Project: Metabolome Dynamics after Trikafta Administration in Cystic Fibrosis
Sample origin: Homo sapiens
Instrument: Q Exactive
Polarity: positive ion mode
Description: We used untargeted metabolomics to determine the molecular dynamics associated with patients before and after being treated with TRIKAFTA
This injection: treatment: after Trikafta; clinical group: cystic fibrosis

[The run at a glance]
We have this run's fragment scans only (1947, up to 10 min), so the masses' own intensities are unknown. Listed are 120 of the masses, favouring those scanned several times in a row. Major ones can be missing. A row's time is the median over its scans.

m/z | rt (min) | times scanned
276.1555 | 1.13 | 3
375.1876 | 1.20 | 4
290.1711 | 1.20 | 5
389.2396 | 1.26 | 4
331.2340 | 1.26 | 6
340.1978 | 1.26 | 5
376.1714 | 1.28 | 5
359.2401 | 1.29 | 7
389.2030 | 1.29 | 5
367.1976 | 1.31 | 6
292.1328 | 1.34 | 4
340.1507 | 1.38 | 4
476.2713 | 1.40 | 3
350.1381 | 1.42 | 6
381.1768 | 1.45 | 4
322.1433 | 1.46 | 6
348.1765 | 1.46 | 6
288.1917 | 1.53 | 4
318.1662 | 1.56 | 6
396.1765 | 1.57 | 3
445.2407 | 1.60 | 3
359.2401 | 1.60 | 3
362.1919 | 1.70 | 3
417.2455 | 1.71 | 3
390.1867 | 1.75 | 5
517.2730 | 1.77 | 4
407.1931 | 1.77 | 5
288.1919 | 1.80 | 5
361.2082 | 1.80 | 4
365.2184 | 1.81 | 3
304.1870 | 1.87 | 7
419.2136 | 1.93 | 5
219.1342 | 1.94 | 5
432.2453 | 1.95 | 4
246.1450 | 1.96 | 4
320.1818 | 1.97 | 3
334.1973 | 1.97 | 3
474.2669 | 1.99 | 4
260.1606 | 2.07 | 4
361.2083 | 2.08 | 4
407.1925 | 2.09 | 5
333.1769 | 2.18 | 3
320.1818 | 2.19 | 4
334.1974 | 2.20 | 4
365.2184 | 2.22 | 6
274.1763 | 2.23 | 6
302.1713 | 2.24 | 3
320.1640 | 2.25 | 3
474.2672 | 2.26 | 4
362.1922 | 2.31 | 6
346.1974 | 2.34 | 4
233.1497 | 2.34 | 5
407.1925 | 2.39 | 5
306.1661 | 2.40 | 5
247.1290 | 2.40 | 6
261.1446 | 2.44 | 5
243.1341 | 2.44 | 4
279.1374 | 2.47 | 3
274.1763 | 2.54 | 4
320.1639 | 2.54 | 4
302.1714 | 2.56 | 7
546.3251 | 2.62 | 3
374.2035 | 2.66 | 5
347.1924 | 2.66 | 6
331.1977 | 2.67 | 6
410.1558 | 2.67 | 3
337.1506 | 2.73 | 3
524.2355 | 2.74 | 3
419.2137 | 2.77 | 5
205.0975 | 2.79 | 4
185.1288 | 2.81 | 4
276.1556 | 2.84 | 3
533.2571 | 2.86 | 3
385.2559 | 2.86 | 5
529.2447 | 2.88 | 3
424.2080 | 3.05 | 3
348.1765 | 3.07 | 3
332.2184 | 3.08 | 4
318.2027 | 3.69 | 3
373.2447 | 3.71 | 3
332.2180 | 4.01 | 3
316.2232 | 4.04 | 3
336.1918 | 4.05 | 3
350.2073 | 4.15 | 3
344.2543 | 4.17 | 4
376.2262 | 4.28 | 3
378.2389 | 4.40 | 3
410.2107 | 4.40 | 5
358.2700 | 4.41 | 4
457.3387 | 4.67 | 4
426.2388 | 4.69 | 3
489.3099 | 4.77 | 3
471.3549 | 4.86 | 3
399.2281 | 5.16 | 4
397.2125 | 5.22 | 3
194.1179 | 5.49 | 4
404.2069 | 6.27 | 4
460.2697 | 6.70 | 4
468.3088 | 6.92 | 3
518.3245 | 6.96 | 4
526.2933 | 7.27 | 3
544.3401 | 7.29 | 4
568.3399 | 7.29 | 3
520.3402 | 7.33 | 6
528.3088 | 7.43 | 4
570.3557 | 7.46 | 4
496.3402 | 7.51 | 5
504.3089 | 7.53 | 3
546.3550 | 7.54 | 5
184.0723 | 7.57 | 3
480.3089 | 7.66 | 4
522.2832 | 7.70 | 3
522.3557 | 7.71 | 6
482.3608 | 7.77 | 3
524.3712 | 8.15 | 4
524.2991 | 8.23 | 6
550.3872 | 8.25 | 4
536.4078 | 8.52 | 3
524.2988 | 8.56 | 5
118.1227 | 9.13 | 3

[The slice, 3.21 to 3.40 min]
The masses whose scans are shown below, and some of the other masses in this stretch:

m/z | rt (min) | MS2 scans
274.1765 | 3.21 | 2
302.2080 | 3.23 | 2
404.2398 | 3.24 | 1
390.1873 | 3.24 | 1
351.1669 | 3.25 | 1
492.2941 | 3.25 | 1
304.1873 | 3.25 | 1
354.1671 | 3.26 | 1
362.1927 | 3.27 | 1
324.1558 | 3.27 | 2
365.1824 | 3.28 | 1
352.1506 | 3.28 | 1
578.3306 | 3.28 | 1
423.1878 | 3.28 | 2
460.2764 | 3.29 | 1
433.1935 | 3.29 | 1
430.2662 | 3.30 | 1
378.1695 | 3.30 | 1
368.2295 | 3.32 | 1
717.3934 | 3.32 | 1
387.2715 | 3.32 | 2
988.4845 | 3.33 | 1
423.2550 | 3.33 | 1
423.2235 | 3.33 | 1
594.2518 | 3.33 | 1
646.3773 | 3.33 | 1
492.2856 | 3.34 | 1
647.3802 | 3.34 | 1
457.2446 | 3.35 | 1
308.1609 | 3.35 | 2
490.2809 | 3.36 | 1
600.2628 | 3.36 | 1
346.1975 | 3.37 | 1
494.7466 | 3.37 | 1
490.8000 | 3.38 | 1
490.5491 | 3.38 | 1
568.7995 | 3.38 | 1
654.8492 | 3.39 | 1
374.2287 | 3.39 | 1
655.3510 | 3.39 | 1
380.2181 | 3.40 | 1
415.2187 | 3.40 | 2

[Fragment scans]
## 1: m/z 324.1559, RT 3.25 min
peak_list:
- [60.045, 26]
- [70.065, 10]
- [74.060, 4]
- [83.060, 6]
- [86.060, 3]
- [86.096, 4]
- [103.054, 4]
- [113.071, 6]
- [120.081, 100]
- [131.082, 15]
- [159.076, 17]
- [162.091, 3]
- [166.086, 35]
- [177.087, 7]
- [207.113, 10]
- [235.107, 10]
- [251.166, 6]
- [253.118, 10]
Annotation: [M+H]+ of C15H21N3O5; probably Ala-Ser-Phe, CC(N)C(=O)NC(CO)C(=O)NC(Cc1ccccc1)C(=O)O or a near isomer. Estimated probability 0.77. Likely class: Polypeptides.
Peak formulas, by exact mass: 60.045 C2H6NO+; 70.065 C4H8N+; 83.060 C4H7N2+; 113.071 C5H9N2O+; 120.081 C8H10N+; 131.082 C5H11N2O2+; 159.076 C6H11N2O3+; 166.086 C9H12NO2+; 177.087 C6H13N2O4+; 207.113 C11H15N2O2+; 235.107 C12H15N2O3+; 253.118 C12H17N2O4+

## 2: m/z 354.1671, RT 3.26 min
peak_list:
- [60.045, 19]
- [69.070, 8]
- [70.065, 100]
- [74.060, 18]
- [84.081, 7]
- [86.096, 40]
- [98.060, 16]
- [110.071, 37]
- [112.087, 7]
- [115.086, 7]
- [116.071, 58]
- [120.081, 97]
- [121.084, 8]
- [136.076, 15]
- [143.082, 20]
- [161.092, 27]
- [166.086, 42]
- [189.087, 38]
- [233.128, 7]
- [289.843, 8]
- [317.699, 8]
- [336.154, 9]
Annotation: [M+H]+ of C16H23N3O6; probably Ser-Thr-Phe, CC(O)C(NC(=O)C(N)CO)C(=O)NC(Cc1ccccc1)C(=O)O or a near isomer. Estimated probability 0.72. Likely class: Polypeptides.
Peak formulas, by exact mass: 60.045 C2H6NO+; 69.070 C5H9+; 70.065 C4H8N+; 74.060 C3H8NO+; 84.081 C5H10N+; 86.096 C5H12N+; 98.060 C5H8NO+; 110.071 C5H8N3+; 112.087 C5H10N3+; 115.086 C5H11N2O+; 116.071 C5H10NO2+; 120.081 C8H10N+; 136.076 C8H10NO+; 143.082 C6H11N2O2+; 161.092 C6H13N2O3+; 166.086 C9H12NO2+; 189.087 C7H13N2O4+; 233.128 C13H17N2O2+; 336.154 C16H22N3O5+

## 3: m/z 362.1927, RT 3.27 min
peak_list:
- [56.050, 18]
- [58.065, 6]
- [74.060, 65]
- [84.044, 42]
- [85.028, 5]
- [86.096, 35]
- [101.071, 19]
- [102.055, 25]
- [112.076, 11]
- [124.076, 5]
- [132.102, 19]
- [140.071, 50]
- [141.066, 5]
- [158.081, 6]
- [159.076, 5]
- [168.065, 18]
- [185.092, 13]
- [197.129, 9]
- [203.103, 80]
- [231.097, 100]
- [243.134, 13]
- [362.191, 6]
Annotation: Likely formula C15H27N3O7 ([M+H]+, ion C15H28N3O7+). Estimated probability 1.00.
Peak formulas, by exact mass: 56.050 C3H6N+; 58.065 C3H8N+; 74.060 C3H8NO+; 84.044 C4H6NO+; 85.028 C4H5O2+; 86.096 C5H12N+; 101.071 C4H9N2O+; 102.055 C4H8NO2+; 112.076 C6H10NO+; 124.076 C7H10NO+; 132.102 C6H14NO2+; 140.071 C7H10NO2+; 141.066 C6H9N2O2+; 158.081 C7H12NO3+; 159.076 C6H11N2O3+; 168.065 C8H10NO3+; 185.092 C8H13N2O3+; 197.129 C10H17N2O2+; 203.103 C8H15N2O4+; 231.097 C9H15N2O5+; 243.134 C11H19N2O4+; 362.191 C15H28N3O7+ precursor
Structure candidates for C15H27N3O7 [M+H]+, most likely first: 0.25 Thr-Glu-Leu, CC(C)CC(NC(=O)C(CCC(=O)O)NC(=O)C(N)C(C)O)C(=O)O; 0.09 Thr-Glu-Ile, CCC(C)C(NC(=O)C(CCC(=O)O)NC(=O)C(N)C(C)O)C(=O)O; 0.66 not listed

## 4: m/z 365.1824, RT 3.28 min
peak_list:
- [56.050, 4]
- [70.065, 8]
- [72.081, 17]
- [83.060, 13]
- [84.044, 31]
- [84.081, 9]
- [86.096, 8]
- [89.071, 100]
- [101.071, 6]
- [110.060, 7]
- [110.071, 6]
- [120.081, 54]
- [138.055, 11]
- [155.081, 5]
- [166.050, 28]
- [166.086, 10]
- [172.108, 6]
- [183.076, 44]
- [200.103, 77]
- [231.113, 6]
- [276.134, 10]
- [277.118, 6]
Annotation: [M+H]+ of C17H24N4O5; probably Ala-Gln-Phe, CC(N)C(=O)NC(CCC(N)=O)C(=O)NC(Cc1ccccc1)C(=O)O or a near isomer. Estimated probability 0.73.
Peak formulas, by exact mass: 56.050 C3H6N+; 70.065 C4H8N+; 72.081 C4H10N+; 83.060 C4H7N2+; 84.044 C4H6NO+; 84.081 C5H10N+; 86.096 C5H12N+; 89.071 C3H9N2O+; 101.071 C4H9N2O+; 110.060 C6H8NO+; 110.071 C5H8N3+; 120.081 C8H10N+; 138.055 C7H8NO2+; 155.081 C7H11N2O2+; 166.050 C8H8NO3+; 166.086 C9H12NO2+; 172.108 C7H14N3O2+; 183.076 C8H11N2O3+; 200.103 C8H14N3O3+; 231.113 C13H15N2O2+; 276.134 C14H18N3O3+; 277.118 C14H17N2O4+

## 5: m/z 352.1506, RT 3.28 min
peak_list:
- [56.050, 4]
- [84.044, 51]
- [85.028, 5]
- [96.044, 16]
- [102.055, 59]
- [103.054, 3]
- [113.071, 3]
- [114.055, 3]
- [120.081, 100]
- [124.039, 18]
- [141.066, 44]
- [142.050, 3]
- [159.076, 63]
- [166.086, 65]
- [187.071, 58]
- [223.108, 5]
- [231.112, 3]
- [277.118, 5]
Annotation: [M+H]+ of C16H21N3O6; a weak lead is Gly-Glu-Phe, NCC(=O)NC(CCC(=O)O)C(=O)NC(Cc1ccccc1)C(=O)O or something close to it. Estimated probability 0.67.
Peak formulas, by exact mass: 84.044 C4H6NO+; 85.028 C4H5O2+; 96.044 C5H6NO+; 102.055 C4H8NO2+; 120.081 C8H10N+; 124.039 C6H6NO2+; 141.066 C6H9N2O2+; 159.076 C6H11N2O3+; 166.086 C9H12NO2+; 187.071 C7H11N2O4+; 223.108 C11H15N2O3+; 277.118 C14H17N2O4+

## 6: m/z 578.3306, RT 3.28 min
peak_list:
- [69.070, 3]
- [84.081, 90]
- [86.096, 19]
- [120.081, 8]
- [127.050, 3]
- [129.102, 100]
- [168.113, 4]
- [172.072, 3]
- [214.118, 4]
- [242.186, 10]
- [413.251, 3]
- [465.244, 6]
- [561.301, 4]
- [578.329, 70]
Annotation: Tentative composition C27H44N7O7+. Estimated probability 0.57.
Peak formulas, by exact mass: 84.081 C5H10N+; 86.096 C5H12N+; 120.081 C8H10N+; 129.102 C6H13N2O+; 242.186 C12H24N3O2+; 578.329 C27H44N7O7+ precursor

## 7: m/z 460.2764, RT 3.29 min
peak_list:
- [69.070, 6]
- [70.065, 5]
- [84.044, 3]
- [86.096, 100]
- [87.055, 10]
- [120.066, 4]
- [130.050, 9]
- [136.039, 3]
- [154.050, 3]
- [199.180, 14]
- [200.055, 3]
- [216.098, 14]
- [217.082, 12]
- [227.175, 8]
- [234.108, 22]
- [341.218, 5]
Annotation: Likely formula C20H37N5O7 ([M+H]+, ion C20H38N5O7+). Estimated probability 0.95.
Peak formulas, by exact mass: 69.070 C5H9+; 70.065 C4H8N+; 86.096 C5H12N+; 87.055 C3H7N2O+; 130.050 C5H8NO3+; 199.180 C11H23N2O+; 216.098 C8H14N3O4+; 217.082 C8H13N2O5+; 227.175 C12H23N2O2+; 234.108 C8H16N3O5+; 341.218 C16H29N4O4+

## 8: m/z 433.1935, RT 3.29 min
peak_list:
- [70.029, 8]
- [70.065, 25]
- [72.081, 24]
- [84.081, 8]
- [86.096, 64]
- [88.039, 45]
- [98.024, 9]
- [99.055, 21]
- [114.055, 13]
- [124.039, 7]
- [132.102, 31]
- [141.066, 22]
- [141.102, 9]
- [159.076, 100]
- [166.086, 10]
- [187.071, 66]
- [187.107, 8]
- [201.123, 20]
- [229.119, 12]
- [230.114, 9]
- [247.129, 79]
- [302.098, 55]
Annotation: Likely formula C17H28N4O9 ([M+H]+, ion C17H29N4O9+). Estimated probability 0.98.
Peak formulas, by exact mass: 70.029 C3H4NO+; 70.065 C4H8N+; 72.081 C4H10N+; 84.081 C5H10N+; 86.096 C5H12N+; 88.039 C3H6NO2+; 98.024 C4H4NO2+; 99.055 C4H7N2O+; 114.055 C5H8NO2+; 124.039 C6H6NO2+; 132.102 C6H14NO2+; 141.066 C6H9N2O2+; 141.102 C7H13N2O+; 159.076 C6H11N2O3+; 166.086 C9H12NO2+; 187.071 C7H11N2O4+; 187.107 C8H15N2O3+; 201.123 C9H17N2O3+; 229.119 C10H17N2O4+; 230.114 C9H16N3O4+; 247.129 C10H19N2O5+; 302.098 C11H16N3O7+

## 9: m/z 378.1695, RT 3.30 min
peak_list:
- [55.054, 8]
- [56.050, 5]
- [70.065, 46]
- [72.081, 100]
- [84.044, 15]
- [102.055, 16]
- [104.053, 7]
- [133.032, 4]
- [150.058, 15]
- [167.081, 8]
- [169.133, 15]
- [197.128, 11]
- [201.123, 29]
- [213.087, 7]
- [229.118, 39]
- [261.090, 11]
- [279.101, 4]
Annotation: Likely formula C15H27N3O6S ([M+H]+, ion C15H28N3O6S+). Estimated probability 0.96. Likely class: Polypeptides.
Peak formulas, by exact mass: 55.054 C4H7+; 56.050 C3H6N+; 70.065 C4H8N+; 72.081 C4H10N+; 84.044 C4H6NO+; 102.055 C4H8NO2+; 104.053 C4H10NS+; 133.032 C5H9O2S+; 150.058 C5H12NO2S+; 167.081 C8H11N2O2+; 169.133 C9H17N2O+; 197.128 C10H17N2O2+; 201.123 C9H17N2O3+; 213.087 C9H13N2O4+; 229.118 C10H17N2O4+; 261.090 C10H17N2O4S+; 279.101 C10H19N2O5S+
Structure candidates for C15H27N3O6S [M+H]+, most likely first: 0.50 Val-Glu-Met, CSCCC(NC(=O)C(CCC(=O)O)NC(=O)C(N)C(C)C)C(=O)O; 0.50 not listed

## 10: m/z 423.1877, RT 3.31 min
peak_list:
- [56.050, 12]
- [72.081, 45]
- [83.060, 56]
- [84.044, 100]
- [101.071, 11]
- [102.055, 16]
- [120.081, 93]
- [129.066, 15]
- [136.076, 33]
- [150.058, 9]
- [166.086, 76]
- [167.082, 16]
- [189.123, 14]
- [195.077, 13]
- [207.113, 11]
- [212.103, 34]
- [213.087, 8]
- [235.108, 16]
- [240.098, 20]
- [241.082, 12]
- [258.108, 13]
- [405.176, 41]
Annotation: Likely formula C19H26N4O7 ([M+H]+, ion C19H27N4O7+). Estimated probability 0.98.
Peak formulas, by exact mass: 56.050 C3H6N+; 72.081 C4H10N+; 83.060 C4H7N2+; 84.044 C4H6NO+; 101.071 C4H9N2O+; 102.055 C4H8NO2+; 120.081 C8H10N+; 129.066 C5H9N2O2+; 136.076 C8H10NO+; 166.086 C9H12NO2+; 167.082 C8H11N2O2+; 189.123 C8H17N2O3+; 195.077 C9H11N2O3+; 207.113 C11H15N2O2+; 212.103 C9H14N3O3+; 213.087 C9H13N2O4+; 235.108 C12H15N2O3+; 240.098 C10H14N3O4+; 241.082 C10H13N2O5+; 258.108 C10H16N3O5+; 405.176 C19H25N4O6+
Structure candidates for C19H26N4O7 [M+H]+, most likely first: 0.27 Gln-Glu-Phe, NC(=O)CCC(N)C(=O)NC(CCC(=O)O)C(=O)NC(Cc1ccccc1)C(=O)O; 0.10 Glu-Gln-Phe, NC(=O)CCC(NC(=O)C(N)CCC(=O)O)C(=O)NC(Cc1ccccc1)C(=O)O; 0.63 not listed

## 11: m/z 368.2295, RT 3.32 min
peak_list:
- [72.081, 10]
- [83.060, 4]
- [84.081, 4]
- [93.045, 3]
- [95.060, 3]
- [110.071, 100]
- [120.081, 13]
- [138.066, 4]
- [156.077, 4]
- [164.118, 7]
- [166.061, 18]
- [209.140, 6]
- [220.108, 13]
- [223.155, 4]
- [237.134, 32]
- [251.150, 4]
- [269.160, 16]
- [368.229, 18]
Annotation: [M+H]+ of C17H29N5O4; a weak lead is CC(C)CC(NC(=O)C(Cc1cnc[nH]1)NC(=O)C(N)C(C)C)C(=O)O or something close to it. Estimated probability 0.52. Likely class: Polypeptides.
Peak formulas, by exact mass: 72.081 C4H10N+; 83.060 C4H7N2+; 110.071 C5H8N3+; 120.081 C8H10N+; 138.066 C6H8N3O+; 156.077 C6H10N3O2+; 164.118 C9H14N3+; 166.061 C7H8N3O2+; 209.140 C10H17N4O+; 220.108 C11H14N3O2+; 237.134 C11H17N4O2+; 269.160 C12H21N4O3+; 368.229 C17H30N5O4+ precursor
Structure candidates for C17H29N5O4 [M+H]+, most likely first: 0.12 CCC(C)C(NC(=O)C(Cc1cnc[nH]1)NC(=O)C(N)C(C)C)C(=O)O; 0.12 CC(C)CC(NC(=O)C(Cc1cnc[nH]1)NC(=O)C(N)C(C)C)C(=O)O; 0.76 not listed

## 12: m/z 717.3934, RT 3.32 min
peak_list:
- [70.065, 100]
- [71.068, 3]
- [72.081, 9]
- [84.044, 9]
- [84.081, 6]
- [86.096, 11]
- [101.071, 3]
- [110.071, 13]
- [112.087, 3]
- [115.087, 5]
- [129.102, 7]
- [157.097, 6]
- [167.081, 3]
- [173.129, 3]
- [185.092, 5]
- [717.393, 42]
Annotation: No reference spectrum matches. Ranked ion formulas (unconfirmed): C33H57N4O13+ 0.09. By mass alone: 157.097 C7H13N2O2+, 129.102 C6H13N2O+, 110.071 C5H8N3+, 86.096 C5H12N+, 84.081 C5H10N+, 84.044 C4H6NO+, 72.081 C4H10N+, 70.065 C4H8N+.

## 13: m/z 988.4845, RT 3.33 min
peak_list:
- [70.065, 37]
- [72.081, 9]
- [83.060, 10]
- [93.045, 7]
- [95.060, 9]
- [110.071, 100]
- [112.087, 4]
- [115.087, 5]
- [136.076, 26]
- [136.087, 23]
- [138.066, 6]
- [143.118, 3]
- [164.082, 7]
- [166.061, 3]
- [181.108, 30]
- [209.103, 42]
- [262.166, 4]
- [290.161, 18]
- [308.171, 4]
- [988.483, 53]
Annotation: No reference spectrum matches. No confident formula. By mass alone: 138.066 C6H8N3O+, 136.087 C7H10N3+, 136.076 C8H10NO+, 110.071 C5H8N3+, 95.060 C5H7N2+, 93.045 C5H5N2+, 83.060 C4H7N2+, 72.081 C4H10N+, 70.065 C4H8N+.

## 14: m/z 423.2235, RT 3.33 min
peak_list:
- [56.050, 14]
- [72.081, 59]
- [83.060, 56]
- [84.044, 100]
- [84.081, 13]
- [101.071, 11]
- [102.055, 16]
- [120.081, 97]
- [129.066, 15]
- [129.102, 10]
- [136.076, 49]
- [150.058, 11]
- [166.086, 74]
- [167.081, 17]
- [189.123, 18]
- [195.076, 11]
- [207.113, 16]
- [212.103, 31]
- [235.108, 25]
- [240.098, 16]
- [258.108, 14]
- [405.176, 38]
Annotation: Tentative composition C20H31N4O6+. This spectrum alone may not be enough to confirm it. Estimated probability 0.68.
Peak formulas, by exact mass: 56.050 C3H6N+; 72.081 C4H10N+; 83.060 C4H7N2+; 84.044 C4H6NO+; 84.081 C5H10N+; 101.071 C4H9N2O+; 102.055 C4H8NO2+; 120.081 C8H10N+; 129.066 C5H9N2O2+; 129.102 C6H13N2O+; 136.076 C8H10NO+; 166.086 C9H12NO2+; 167.081 C8H11N2O2+; 189.123 C8H17N2O3+; 195.076 C9H11N2O3+; 207.113 C11H15N2O2+; 212.103 C9H14N3O3+; 235.108 C12H15N2O3+; 240.098 C10H14N3O4+; 258.108 C10H16N3O5+
Structure candidates for C20H30N4O6 [M+H]+, most likely first: 0.42 Lys-Phe-Glu, NCCCCC(N)C(=O)NC(Cc1ccccc1)C(=O)NC(CCC(=O)O)C(=O)O; 0.58 not listed

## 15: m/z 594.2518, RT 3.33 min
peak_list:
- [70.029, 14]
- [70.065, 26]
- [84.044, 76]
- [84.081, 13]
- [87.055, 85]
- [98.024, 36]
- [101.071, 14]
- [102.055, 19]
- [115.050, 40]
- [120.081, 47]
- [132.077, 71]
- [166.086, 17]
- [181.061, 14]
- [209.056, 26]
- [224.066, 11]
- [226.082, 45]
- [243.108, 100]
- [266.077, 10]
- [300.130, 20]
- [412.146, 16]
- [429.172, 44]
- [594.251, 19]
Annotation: Likely formula C25H35N7O10 ([M+H]+, ion C25H36N7O10+). Estimated probability 1.00.
Peak formulas, by exact mass: 70.029 C3H4NO+; 70.065 C4H8N+; 84.044 C4H6NO+; 84.081 C5H10N+; 87.055 C3H7N2O+; 98.024 C4H4NO2+; 101.071 C4H9N2O+; 102.055 C4H8NO2+; 115.050 C4H7N2O2+; 120.081 C8H10N+; 132.077 C4H10N3O2+; 166.086 C9H12NO2+; 181.061 C8H9N2O3+; 209.056 C9H9N2O4+; 224.066 C9H10N3O4+; 226.082 C9H12N3O4+; 266.077 C11H12N3O5+; 412.146 C16H22N5O8+; 429.172 C16H25N6O8+; 594.251 C25H36N7O10+ precursor
Structure candidates for C25H35N7O10 [M+H]+, most likely first: 0.18 NC(=O)CCC(NC(=O)C(N)CC(N)=O)C(=O)NCC(=O)NC(CCC(=O)O)C(=O)NC(Cc1ccccc1)C(=O)O (in silico); 0.82 not listed

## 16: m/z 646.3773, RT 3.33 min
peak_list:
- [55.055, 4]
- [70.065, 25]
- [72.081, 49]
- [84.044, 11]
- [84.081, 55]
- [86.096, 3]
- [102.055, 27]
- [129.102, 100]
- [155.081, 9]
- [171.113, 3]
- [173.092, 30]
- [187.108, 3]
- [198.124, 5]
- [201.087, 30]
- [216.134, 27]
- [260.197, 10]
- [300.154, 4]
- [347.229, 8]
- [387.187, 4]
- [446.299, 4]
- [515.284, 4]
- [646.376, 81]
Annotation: Likely formula C28H51N7O10 ([M+H]+, ion C28H52N7O10+). Estimated probability 0.72.
Peak formulas, by exact mass: 55.055 C4H7+; 70.065 C4H8N+; 72.081 C4H10N+; 84.044 C4H6NO+; 84.081 C5H10N+; 102.055 C4H8NO2+; 129.102 C6H13N2O+; 155.081 C7H11N2O2+; 173.092 C7H13N2O3+; 198.124 C9H16N3O2+; 201.087 C8H13N2O4+; 216.134 C9H18N3O3+; 260.197 C12H26N3O3+; 347.229 C15H31N4O5+; 387.187 C16H27N4O7+; 646.376 C28H52N7O10+ precursor

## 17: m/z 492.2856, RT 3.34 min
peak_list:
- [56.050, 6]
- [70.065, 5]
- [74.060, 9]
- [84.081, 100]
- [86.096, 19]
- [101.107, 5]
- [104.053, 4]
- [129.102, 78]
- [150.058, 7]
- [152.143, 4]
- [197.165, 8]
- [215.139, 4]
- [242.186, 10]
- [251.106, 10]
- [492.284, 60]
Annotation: Tentative composition C21H42N5O6S+. Estimated probability 0.88. Likely class: Polypeptides.
Peak formulas, by exact mass: 56.050 C3H6N+; 70.065 C4H8N+; 74.060 C3H8NO+; 84.081 C5H10N+; 86.096 C5H12N+; 101.107 C5H13N2+; 129.102 C6H13N2O+; 150.058 C5H12NO2S+; 197.165 C11H21N2O+; 242.186 C12H24N3O2+; 251.106 C9H19N2O4S+; 492.284 C21H42N5O6S+ precursor

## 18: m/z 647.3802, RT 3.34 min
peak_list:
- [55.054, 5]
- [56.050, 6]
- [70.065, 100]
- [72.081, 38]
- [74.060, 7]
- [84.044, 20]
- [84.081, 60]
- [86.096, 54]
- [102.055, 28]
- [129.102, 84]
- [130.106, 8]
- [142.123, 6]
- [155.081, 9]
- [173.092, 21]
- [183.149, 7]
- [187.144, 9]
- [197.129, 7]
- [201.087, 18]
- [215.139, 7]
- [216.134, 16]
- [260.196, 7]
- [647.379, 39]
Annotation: Tentative composition C28H52N7O10+. What was isolated is the M+1 isotope of that ion. Estimated probability 0.69.

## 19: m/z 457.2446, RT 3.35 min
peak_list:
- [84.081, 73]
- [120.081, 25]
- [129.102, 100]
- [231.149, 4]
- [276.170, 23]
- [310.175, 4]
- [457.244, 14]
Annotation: [M+H]+ of C24H32N4O5; a weak lead is NCCCCC(N)C(=O)NC(Cc1ccccc1)C(=O)NC(Cc1ccc(O)cc1)C(=O)O or something close to it. Estimated probability 0.61.
Peak formulas, by exact mass: 84.081 C5H10N+; 120.081 C8H10N+; 129.102 C6H13N2O+; 231.149 C14H19N2O+; 276.170 C15H22N3O2+; 310.175 C15H24N3O4+; 457.244 C24H33N4O5+ precursor

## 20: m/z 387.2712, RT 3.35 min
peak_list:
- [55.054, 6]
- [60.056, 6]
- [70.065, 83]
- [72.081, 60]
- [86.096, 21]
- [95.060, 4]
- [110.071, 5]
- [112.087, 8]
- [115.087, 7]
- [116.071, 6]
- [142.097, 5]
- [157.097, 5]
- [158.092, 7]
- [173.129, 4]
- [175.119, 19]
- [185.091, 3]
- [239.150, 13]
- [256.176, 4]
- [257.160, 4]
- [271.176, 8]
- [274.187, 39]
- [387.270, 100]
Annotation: Likely formula C17H34N6O4 ([M+H]+, ion C17H35N6O4+). Estimated probability 0.95.
Peak formulas, by exact mass: 55.054 C4H7+; 70.065 C4H8N+; 72.081 C4H10N+; 86.096 C5H12N+; 95.060 C5H7N2+; 110.071 C5H8N3+; 112.087 C5H10N3+; 115.087 C5H11N2O+; 116.071 C5H10NO2+; 142.097 C6H12N3O+; 157.097 C7H13N2O2+; 158.092 C6H12N3O2+; 173.129 C8H17N2O2+; 175.119 C6H15N4O2+; 239.150 C11H19N4O2+; 256.176 C11H22N5O2+; 257.160 C11H21N4O3+; 271.176 C12H23N4O3+; 274.187 C11H24N5O3+; 387.270 C17H35N6O4+ precursor

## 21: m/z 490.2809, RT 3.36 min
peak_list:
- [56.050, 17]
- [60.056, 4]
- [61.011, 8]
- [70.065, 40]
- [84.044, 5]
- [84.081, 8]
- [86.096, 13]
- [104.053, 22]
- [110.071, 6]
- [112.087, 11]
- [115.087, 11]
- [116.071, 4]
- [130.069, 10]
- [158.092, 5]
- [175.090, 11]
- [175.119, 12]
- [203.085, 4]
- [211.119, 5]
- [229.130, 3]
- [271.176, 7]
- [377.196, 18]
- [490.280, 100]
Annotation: Likely formula C20H39N7O5S ([M+H]+, ion C20H40N7O5S+). Estimated probability 0.71.
Peak formulas, by exact mass: 56.050 C3H6N+; 61.011 C2H5S+; 70.065 C4H8N+; 84.044 C4H6NO+; 84.081 C5H10N+; 86.096 C5H12N+; 104.053 C4H10NS+; 110.071 C5H8N3+; 112.087 C5H10N3+; 115.087 C5H11N2O+; 116.071 C5H10NO2+; 130.069 C6H12NS+; 158.092 C6H12N3O2+; 175.090 C7H15N2OS+; 175.119 C6H15N4O2+; 211.119 C9H15N4O2+; 229.130 C9H17N4O3+; 271.176 C12H23N4O3+; 377.196 C14H29N6O4S+; 490.280 C20H40N7O5S+ precursor

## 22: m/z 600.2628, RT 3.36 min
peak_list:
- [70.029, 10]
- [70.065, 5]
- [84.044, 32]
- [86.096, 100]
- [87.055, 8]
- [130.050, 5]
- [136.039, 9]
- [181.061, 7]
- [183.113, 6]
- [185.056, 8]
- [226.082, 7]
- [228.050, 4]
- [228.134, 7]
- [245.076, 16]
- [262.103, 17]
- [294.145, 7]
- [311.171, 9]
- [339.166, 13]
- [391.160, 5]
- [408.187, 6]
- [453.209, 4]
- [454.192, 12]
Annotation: Likely formula C24H37N7O11 ([M+H]+, ion C24H38N7O11+). Estimated probability 0.93.
Peak formulas, by exact mass: 70.029 C3H4NO+; 70.065 C4H8N+; 84.044 C4H6NO+; 86.096 C5H12N+; 87.055 C3H7N2O+; 130.050 C5H8NO3+; 136.039 C7H6NO2+; 181.061 C8H9N2O3+; 183.113 C9H15N2O2+; 185.056 C7H9N2O4+; 226.082 C9H12N3O4+; 228.050 C9H10NO6+; 228.134 C10H18N3O3+; 245.076 C9H13N2O6+; 262.103 C9H16N3O6+; 294.145 C14H20N3O4+; 391.160 C17H27O10+; 454.192 C19H28N5O8+

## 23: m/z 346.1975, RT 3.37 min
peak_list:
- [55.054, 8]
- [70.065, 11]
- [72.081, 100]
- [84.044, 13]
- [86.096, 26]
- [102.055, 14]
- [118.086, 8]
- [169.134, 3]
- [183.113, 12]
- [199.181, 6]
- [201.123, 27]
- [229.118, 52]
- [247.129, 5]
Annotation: Likely formula C15H27N3O6 ([M+H]+, ion C15H28N3O6+). Estimated probability 0.99.
Peak formulas, by exact mass: 55.054 C4H7+; 70.065 C4H8N+; 72.081 C4H10N+; 84.044 C4H6NO+; 86.096 C5H12N+; 102.055 C4H8NO2+; 118.086 C5H12NO2+; 183.113 C9H15N2O2+; 199.181 C11H23N2O+; 201.123 C9H17N2O3+; 229.118 C10H17N2O4+; 247.129 C10H19N2O5+
Structure candidates for C15H27N3O6 [M+H]+, most likely first: 0.28 Val-Glu-Val, CC(C)C(N)C(=O)NC(CCC(=O)O)C(=O)NC(C(=O)O)C(C)C; 0.10 Glu-Val-Val, CC(C)C(NC(=O)C(NC(=O)C(N)CCC(=O)O)C(C)C)C(=O)O; 0.62 not listed

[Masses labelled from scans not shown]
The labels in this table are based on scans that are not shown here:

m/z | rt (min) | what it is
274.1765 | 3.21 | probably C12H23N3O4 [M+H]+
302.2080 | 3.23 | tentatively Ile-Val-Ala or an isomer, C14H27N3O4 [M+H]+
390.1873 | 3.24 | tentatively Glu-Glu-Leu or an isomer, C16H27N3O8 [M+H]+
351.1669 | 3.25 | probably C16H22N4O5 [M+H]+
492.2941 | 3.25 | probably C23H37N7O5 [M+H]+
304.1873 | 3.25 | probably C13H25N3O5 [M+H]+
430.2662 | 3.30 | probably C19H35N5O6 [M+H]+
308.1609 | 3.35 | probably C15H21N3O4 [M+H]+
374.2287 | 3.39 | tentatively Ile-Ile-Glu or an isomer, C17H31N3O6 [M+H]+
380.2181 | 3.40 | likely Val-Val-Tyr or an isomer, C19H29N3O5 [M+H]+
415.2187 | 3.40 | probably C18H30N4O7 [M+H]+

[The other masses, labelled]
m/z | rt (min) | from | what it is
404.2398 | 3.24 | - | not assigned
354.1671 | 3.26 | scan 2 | likely Ser-Thr-Phe or an isomer, C16H23N3O6 [M+H]+
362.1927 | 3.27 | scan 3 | probably C15H27N3O7 [M+H]+
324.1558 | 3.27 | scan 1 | likely Ala-Ser-Phe or an isomer, C15H21N3O5 [M+H]+
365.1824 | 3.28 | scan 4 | likely Ala-Gln-Phe or an isomer, C17H24N4O5 [M+H]+
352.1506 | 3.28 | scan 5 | tentatively Gly-Glu-Phe or an isomer, C16H21N3O6 [M+H]+
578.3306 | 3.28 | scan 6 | tentatively C27H44N7O7+
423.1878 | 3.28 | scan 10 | probably C19H26N4O7 [M+H]+
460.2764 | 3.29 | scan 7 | probably C20H37N5O7 [M+H]+
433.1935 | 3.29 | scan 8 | probably C17H28N4O9 [M+H]+
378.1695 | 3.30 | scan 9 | probably C15H27N3O6S [M+H]+
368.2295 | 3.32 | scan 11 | tentatively CC(C)CC(NC(=O)C(Cc1cnc[nH]1)NC(=O)C(N)C(C)C)C(=O)O or an isomer, C17H29N5O4 [M+H]+
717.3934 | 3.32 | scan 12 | not assigned
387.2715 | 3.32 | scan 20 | probably C17H34N6O4 [M+H]+
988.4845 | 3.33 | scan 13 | not assigned
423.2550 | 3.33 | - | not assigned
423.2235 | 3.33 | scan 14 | tentatively C20H31N4O6+
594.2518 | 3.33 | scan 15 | probably C25H35N7O10 [M+H]+
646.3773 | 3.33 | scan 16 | probably C28H51N7O10 [M+H]+
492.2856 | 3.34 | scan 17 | tentatively C21H42N5O6S+
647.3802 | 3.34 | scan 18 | perhaps an isotope peak of C28H52N7O10+
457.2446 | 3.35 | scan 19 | tentatively NCCCCC(N)C(=O)NC(Cc1ccccc1)C(=O)NC(Cc1ccc(O)cc1)C(=O)O or an isomer, C24H32N4O5 [M+H]+
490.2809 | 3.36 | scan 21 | probably C20H39N7O5S [M+H]+
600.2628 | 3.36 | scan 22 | probably C24H37N7O11 [M+H]+
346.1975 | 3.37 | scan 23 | probably C15H27N3O6 [M+H]+
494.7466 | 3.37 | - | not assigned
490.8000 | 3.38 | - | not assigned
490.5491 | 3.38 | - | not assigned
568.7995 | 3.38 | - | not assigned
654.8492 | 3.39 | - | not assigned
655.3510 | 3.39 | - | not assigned